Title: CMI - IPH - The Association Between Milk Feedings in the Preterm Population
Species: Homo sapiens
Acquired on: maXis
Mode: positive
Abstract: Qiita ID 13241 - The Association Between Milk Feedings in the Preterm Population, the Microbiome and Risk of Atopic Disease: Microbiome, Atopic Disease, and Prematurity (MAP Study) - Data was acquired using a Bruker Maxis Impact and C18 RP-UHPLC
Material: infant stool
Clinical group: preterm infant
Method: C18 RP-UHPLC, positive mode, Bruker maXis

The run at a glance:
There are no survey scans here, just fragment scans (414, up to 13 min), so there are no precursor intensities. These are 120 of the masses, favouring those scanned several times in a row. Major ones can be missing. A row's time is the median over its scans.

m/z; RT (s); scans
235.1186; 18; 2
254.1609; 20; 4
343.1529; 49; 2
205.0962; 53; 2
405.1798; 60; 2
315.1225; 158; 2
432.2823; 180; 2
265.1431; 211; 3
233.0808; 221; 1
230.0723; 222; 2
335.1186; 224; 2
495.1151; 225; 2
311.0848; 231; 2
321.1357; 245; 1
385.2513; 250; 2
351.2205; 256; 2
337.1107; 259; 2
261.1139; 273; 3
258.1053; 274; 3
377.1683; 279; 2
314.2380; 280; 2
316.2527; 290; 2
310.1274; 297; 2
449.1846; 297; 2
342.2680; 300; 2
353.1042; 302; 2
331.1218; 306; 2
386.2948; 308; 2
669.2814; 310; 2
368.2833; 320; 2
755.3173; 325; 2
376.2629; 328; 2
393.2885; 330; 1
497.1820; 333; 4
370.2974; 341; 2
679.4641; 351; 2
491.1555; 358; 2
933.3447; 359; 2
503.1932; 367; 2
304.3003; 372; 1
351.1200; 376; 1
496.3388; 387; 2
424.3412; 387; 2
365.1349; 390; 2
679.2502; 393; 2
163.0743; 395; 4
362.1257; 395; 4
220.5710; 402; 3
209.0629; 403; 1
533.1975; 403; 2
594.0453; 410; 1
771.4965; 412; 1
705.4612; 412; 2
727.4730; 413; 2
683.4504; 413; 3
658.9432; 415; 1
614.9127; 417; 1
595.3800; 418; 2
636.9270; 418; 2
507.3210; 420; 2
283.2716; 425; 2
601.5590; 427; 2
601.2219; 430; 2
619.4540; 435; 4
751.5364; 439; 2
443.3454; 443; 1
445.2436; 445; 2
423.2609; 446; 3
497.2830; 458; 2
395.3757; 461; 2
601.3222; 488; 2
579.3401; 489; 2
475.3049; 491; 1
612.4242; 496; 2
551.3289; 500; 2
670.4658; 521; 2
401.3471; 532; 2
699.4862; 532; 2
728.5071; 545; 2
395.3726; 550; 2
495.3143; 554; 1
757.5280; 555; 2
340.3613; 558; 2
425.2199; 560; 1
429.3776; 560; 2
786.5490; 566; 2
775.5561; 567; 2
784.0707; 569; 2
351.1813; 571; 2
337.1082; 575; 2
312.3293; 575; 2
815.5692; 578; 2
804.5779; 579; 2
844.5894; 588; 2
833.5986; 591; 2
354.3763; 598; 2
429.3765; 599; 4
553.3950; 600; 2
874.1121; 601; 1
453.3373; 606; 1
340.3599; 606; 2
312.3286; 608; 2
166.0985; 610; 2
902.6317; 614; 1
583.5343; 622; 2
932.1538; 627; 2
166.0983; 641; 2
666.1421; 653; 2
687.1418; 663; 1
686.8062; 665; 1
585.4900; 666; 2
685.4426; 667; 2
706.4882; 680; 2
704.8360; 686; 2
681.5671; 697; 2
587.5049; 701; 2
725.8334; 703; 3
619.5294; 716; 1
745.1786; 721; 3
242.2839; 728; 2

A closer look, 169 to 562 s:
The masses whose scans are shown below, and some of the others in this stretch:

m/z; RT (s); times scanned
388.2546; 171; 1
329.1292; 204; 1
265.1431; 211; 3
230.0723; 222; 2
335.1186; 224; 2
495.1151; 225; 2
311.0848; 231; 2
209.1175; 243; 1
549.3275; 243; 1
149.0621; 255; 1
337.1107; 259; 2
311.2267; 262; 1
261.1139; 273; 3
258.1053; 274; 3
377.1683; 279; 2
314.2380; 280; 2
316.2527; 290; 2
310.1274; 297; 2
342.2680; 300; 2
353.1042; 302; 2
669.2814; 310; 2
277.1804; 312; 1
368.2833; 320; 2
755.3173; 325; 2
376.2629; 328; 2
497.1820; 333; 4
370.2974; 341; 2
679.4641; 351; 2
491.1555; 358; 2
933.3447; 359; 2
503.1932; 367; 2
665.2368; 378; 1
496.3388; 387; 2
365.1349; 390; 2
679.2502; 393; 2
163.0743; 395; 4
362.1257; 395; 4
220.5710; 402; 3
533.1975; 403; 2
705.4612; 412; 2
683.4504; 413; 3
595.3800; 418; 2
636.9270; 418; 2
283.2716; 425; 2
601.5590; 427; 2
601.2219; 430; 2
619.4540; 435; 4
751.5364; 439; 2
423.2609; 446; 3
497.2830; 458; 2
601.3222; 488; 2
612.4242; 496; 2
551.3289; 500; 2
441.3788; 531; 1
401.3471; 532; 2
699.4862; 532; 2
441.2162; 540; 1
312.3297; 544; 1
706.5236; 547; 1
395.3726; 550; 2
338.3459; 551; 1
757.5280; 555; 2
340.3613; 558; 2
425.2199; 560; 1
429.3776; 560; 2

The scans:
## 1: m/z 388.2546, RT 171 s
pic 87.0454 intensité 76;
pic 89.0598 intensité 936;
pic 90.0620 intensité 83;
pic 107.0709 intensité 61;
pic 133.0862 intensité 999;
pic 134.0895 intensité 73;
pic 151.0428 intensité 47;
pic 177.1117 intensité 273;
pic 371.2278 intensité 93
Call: [M+NH4]+ of C16H34O9: Octaethylene glycol, OCCOCCOCCOCCOCCOCCOCCOCCO. Confidence 0.90. Likely class: Organooxygen compounds.
Assigned peaks: 89.0598 C4H9O2+ from *CCOCCO; 107.0709 C4H11O3+ from *OCCOCCO; 133.0862 C6H13O3+ from *CCOCCOCCO; 177.1117 C8H17O4+ from *CCOCCOCCOCCO; 371.2278 C16H35O9+ (loss of NH3)
Ranked candidates for C16H34O9 [M+NH4]+: Octaethylene glycol, OCCOCCOCCOCCOCCOCCOCCOCCO, p=0.90; other, p=0.10

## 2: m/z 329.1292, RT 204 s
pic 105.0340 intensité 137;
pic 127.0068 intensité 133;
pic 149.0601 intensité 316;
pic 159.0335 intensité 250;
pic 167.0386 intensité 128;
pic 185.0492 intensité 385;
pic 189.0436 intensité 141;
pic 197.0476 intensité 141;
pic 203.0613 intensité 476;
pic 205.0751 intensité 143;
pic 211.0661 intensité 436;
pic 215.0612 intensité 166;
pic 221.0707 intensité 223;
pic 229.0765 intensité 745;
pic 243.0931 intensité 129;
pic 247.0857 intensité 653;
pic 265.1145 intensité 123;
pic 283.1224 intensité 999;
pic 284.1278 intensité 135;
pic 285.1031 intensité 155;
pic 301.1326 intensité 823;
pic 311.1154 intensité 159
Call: Reads as metal adduct ion. Confidence 0.79.

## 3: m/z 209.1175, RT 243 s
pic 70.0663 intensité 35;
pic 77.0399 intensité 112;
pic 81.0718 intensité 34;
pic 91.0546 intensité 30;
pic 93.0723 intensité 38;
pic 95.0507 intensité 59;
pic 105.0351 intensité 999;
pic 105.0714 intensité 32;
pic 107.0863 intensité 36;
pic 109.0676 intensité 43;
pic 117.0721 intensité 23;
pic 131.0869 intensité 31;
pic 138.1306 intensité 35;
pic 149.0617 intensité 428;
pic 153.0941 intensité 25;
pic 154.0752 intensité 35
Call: Best ion formula, uncertain: C12H17O3+. This spectrum alone may not be enough to confirm it. Much of the strong signal is not assigned to this ion.

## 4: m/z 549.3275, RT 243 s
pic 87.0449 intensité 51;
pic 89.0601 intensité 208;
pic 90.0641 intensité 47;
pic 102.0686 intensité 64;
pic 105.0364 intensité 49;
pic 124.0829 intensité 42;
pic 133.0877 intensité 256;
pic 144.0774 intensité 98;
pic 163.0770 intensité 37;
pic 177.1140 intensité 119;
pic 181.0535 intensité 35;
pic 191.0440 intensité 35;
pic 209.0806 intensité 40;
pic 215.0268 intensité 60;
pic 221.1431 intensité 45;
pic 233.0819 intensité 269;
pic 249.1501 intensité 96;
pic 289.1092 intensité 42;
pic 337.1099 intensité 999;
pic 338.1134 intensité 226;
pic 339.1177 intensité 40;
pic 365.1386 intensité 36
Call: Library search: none. Formula: undetermined. Small ions: 89.0601 C4H9O2+, 87.0449 C4H7O2+. Commonly read as 89.0601 (polyethylene glycol unit), though other structures fit.

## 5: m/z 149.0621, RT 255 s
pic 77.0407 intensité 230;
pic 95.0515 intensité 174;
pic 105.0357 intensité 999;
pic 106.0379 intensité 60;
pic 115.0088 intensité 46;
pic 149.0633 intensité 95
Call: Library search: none. Formula candidates: C6H13O2S+, score 0.16.

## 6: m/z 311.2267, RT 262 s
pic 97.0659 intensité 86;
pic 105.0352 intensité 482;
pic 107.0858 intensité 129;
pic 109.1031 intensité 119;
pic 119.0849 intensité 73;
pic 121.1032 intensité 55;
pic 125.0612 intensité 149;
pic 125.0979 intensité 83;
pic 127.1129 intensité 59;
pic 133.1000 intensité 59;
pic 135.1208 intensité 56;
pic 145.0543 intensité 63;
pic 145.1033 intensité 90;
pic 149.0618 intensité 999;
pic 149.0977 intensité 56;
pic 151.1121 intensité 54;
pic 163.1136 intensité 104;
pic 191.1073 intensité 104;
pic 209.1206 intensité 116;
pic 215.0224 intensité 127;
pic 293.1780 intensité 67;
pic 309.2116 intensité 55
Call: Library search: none. Formula: undetermined. Small ions: 107.0858 C8H11+.

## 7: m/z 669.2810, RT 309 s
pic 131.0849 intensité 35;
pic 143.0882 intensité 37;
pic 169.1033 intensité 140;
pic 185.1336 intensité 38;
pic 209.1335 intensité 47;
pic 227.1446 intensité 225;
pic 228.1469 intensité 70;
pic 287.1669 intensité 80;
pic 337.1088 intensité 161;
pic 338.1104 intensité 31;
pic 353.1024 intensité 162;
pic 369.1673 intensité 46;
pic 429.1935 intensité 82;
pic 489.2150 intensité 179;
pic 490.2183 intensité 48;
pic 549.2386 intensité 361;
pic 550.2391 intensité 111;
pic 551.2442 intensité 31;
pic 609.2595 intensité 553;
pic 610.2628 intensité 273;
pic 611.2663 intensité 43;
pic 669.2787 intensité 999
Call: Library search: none. Formula: undetermined. Mass differences fit C2H4O2 to 609.2595, C6H12O6 to 489.2150. Small ions: 131.0849 C10H11+.

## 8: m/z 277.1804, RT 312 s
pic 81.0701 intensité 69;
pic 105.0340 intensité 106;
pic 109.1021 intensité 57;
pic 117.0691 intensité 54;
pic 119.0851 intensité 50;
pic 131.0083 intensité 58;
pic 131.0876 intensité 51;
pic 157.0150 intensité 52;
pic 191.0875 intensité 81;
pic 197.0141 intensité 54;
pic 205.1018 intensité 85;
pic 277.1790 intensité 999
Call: Best ion formula, uncertain: C17H25O3+.

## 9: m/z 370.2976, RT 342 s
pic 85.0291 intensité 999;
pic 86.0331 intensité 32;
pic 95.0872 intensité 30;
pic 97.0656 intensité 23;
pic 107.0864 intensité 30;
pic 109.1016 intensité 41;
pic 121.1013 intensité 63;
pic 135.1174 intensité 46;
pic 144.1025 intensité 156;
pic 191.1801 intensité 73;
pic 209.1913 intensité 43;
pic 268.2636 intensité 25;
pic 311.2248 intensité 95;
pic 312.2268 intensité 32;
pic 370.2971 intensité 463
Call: Composition C21H40NO4+; not identified further. Confidence 0.97. Likely class: Fatty Acyls.
Assigned peaks: 85.0291 C4H5O2+; 109.1016 C8H13+; 121.1013 C9H13+; 135.1174 C10H15+; 144.1025 C7H14NO2+; 191.1801 C14H23+; 370.2971 C21H40NO4+ precursor

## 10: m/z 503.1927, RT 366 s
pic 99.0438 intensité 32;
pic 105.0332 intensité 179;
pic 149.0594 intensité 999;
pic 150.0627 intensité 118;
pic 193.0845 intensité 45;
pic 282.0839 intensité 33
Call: C26H31O10+; most likely C26H30O10 as [M+H]+. No structure assigned. Confidence 0.97. Likely class: Benzene and substituted derivatives.
Assigned peaks: 105.0332 C7H5O+; 149.0594 C9H9O2+; 193.0845 C11H13O3+
Ranked candidates for C26H30O10 [M+H]+: O=C(CCC(=O)OCCOCCOC(=O)c1ccccc1)OCCOCCOC(=O)c1ccccc1 (in silico), p=0.22; other, p=0.78

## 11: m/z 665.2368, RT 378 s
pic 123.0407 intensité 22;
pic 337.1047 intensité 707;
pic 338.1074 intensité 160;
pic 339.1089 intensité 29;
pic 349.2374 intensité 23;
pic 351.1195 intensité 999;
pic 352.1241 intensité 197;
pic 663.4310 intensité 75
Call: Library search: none. Formula candidates: C37H38NaO10+, score 0.20.

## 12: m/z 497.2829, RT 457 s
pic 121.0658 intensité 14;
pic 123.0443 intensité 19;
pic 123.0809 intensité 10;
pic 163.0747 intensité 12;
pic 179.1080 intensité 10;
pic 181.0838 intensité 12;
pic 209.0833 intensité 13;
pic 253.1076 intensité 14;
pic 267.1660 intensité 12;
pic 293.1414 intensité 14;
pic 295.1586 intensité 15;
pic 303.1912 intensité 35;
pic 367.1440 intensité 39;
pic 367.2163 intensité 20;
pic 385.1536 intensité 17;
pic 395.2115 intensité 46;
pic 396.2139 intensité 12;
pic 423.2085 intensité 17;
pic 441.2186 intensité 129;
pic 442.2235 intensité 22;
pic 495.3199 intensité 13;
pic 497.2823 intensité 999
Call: The ion is best explained as C22H38FN8O2S+.
Assigned peaks: 121.0658 C5H10FO2+; 123.0443 C7H7O2+; 367.1440 C14H20FN8OS+; 367.2163 C18H31N4O2S+; 385.1536 C14H22FN8O2S+; 395.2115 C17H28FN8S+; 423.2085 C18H28FN8OS+ (loss of C4H10O); 441.2186 C18H30FN8O2S+ (loss of C4H8); 497.2823 C22H38FN8O2S+ precursor

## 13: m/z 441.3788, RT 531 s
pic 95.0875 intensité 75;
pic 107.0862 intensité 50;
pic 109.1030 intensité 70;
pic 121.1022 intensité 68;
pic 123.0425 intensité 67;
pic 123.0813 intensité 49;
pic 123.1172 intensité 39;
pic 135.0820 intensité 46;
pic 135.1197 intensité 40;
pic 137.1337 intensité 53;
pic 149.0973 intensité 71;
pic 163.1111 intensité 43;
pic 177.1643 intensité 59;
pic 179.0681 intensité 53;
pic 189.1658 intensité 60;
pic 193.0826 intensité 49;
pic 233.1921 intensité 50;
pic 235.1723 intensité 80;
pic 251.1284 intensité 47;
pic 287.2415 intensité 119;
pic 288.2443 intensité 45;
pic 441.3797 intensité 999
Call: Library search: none. Formula: undetermined. Small ions: 123.1172 C9H15+, 123.0813 C8H11O+, 107.0862 C8H11+.

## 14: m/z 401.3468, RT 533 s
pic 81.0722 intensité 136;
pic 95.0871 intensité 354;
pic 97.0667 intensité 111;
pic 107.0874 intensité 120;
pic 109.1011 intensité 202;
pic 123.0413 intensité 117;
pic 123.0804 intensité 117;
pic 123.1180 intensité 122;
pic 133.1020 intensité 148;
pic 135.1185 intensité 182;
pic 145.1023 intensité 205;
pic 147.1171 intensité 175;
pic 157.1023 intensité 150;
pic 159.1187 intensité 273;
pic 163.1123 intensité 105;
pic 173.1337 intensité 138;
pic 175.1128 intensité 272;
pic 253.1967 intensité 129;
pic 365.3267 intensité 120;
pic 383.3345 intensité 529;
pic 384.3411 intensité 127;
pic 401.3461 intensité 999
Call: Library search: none. Formula: undetermined. Mass differences fit H2O to 383.3345, 2 H2O to 365.3267. Small ions: 163.1123 C11H15O+, 147.1171 C11H15+, 133.1020 C10H13+, 109.1011 C8H13+.

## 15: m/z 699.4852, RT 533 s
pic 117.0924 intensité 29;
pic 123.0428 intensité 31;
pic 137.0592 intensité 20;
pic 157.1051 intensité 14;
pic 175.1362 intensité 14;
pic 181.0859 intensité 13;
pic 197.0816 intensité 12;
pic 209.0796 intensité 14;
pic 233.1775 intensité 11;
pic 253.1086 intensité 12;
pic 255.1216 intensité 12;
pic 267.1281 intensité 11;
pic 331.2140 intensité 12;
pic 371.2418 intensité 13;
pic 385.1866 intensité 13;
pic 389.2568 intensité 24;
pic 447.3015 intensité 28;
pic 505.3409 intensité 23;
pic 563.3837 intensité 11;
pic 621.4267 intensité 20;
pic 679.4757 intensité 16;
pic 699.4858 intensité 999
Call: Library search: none. Formula: undetermined. Mass differences fit HF to 679.4757.

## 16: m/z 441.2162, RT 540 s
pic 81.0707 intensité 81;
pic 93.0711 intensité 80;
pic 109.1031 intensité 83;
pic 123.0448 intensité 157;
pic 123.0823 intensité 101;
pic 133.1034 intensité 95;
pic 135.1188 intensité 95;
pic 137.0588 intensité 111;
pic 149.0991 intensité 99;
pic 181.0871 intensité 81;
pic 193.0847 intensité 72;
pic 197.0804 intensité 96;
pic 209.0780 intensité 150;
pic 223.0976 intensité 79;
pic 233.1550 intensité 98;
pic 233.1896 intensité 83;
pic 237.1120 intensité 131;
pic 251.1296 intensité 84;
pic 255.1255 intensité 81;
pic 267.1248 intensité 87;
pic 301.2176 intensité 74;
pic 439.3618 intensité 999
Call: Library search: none. Formula: undetermined. Small ions: 123.0448 C7H7O2+, 81.0707 C6H9+.

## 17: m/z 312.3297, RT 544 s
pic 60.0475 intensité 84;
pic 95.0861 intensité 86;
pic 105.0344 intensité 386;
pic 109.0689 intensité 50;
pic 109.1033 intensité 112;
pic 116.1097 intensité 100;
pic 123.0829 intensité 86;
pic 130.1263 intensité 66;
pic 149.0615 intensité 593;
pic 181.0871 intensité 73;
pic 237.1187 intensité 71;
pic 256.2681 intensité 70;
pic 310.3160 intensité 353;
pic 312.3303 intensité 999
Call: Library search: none. Formula: undetermined. Mass differences fit C4H8 to 256.2681. Small ions: 95.0861 C7H11+.

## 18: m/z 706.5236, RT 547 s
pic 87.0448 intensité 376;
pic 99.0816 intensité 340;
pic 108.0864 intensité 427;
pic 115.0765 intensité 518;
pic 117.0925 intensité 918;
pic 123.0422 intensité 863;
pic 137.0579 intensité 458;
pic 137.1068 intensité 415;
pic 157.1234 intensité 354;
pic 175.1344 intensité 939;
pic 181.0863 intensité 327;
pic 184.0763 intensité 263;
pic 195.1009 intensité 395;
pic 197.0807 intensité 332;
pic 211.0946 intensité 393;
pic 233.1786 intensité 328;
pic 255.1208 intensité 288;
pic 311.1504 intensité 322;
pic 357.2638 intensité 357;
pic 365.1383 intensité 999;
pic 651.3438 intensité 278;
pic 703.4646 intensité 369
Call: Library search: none. Formula: undetermined. Small ions: 137.1068 C8H13N2+, 87.0448 C4H7O2+.

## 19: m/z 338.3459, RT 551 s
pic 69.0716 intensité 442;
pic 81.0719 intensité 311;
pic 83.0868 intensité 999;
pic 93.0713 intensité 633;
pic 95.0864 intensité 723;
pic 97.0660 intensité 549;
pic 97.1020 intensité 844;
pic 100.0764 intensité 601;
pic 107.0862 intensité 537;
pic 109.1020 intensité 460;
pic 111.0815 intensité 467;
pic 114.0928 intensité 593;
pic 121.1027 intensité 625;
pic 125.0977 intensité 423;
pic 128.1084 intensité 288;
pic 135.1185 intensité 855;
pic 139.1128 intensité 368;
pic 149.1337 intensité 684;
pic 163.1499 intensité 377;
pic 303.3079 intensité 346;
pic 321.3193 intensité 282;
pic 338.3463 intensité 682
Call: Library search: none. Formula: undetermined. Mass differences fit NH3 to 321.3193, H2O + NH3 to 303.3079. Small ions: 109.1020 C8H13+, 107.0862 C8H11+, 100.0764 C5H10NO+, 97.1020 C7H13+, 95.0864 C7H11+.

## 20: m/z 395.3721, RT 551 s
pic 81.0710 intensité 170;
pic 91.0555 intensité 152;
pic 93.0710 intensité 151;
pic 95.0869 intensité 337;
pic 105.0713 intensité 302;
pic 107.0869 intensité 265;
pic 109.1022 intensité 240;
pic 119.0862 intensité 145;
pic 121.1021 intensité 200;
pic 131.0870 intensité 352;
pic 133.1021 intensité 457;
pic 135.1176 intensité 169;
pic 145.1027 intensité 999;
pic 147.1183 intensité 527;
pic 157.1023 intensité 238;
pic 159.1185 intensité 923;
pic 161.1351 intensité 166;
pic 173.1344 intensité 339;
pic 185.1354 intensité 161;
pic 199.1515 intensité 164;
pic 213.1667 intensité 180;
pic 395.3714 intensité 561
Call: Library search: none. Formula: undetermined. Small ions: 135.1176 C10H15+, 133.1021 C10H13+, 121.1021 C9H13+, 119.0862 C9H11+.

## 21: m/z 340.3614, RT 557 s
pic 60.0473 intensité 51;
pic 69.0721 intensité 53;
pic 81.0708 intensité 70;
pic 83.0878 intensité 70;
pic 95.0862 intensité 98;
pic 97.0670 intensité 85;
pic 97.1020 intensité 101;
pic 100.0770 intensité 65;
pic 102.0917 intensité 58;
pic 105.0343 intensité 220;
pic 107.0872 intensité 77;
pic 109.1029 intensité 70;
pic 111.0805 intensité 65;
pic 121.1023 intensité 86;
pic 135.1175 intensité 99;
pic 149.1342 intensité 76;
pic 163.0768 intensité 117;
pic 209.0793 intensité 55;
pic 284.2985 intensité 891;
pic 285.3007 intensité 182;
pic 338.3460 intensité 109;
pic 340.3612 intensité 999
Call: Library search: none. Formula: undetermined. Mass differences fit C4H8 to 284.2985. Small ions: 135.1175 C10H15+, 102.0917 C5H12NO+, 97.1020 C7H13+, 95.0862 C7H11+, 81.0708 C6H9+.

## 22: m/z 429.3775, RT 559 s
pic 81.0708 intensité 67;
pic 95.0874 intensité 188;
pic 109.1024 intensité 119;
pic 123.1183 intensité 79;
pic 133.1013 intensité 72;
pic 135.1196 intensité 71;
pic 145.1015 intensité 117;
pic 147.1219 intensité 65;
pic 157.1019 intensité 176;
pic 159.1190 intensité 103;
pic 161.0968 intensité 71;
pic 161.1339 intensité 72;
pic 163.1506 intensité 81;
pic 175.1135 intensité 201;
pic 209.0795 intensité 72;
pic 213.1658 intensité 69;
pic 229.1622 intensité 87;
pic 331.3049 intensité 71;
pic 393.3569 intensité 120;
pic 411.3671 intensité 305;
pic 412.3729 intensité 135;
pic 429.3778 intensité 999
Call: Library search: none. Formula: undetermined. Mass differences fit H2O to 411.3671, 2 H2O to 393.3569. Small ions: 157.1019 C12H13+, 145.1015 C11H13+, 133.1013 C10H13+, 81.0708 C6H9+.

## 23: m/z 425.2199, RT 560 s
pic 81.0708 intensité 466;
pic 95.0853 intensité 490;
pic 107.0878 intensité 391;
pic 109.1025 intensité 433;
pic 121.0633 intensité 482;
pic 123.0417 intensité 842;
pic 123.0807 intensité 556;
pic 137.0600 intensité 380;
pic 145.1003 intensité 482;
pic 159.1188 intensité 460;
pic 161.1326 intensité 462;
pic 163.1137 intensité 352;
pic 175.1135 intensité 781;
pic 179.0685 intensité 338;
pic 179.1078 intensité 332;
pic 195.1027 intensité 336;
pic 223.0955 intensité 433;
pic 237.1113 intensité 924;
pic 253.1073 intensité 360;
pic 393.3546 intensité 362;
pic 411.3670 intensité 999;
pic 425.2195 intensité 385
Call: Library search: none. Formula: undetermined. Small ions: 161.1326 C12H17+, 123.0807 C8H11O+, 95.0853 C7H11+, 81.0708 C6H9+.

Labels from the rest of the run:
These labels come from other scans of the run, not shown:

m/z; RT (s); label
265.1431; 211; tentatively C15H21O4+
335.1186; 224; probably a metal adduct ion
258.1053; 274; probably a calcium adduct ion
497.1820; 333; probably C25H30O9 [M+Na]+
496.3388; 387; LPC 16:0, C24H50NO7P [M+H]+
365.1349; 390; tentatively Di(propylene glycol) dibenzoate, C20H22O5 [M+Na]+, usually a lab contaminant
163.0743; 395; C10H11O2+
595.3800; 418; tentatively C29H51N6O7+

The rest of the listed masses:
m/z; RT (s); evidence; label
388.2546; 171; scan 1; Octaethylene glycol, C16H34O9 [M+NH4]+, usually a lab contaminant
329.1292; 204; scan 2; probably a metal adduct ion
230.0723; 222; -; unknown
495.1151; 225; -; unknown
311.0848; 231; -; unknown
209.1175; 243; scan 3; tentatively C12H17O3+ (the spectrum may be mixed)
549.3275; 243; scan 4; unknown
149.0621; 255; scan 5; unknown
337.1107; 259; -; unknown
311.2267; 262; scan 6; unknown
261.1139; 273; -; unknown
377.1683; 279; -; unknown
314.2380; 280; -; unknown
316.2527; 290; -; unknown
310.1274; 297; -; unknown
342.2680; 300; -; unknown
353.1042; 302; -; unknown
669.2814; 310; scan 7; unknown
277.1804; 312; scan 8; tentatively C17H25O3+
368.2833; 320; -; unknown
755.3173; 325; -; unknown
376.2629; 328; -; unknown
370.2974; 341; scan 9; C21H40NO4+
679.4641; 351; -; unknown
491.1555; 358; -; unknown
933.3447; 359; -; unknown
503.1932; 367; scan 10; probably C26H30O10 [M+H]+
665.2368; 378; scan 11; unknown
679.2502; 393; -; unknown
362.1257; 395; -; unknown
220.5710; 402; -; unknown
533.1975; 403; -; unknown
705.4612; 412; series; likely an ethoxylated polymer, in a series 44.026 Da apart in neutral mass
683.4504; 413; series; likely an ethoxylated polymer, in a series 44.026 Da apart in neutral mass
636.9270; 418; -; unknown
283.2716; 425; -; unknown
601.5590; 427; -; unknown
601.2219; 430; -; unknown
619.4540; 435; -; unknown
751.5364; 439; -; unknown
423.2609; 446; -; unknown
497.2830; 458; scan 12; C22H38FN8O2S+
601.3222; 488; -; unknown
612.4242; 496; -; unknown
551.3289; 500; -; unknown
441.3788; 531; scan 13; unknown
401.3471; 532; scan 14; unknown
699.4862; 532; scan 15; unknown
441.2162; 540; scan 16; unknown
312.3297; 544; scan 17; unknown
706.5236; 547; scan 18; unknown
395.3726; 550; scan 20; unknown
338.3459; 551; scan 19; unknown
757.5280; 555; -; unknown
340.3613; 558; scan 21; unknown
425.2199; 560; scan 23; unknown
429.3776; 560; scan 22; unknown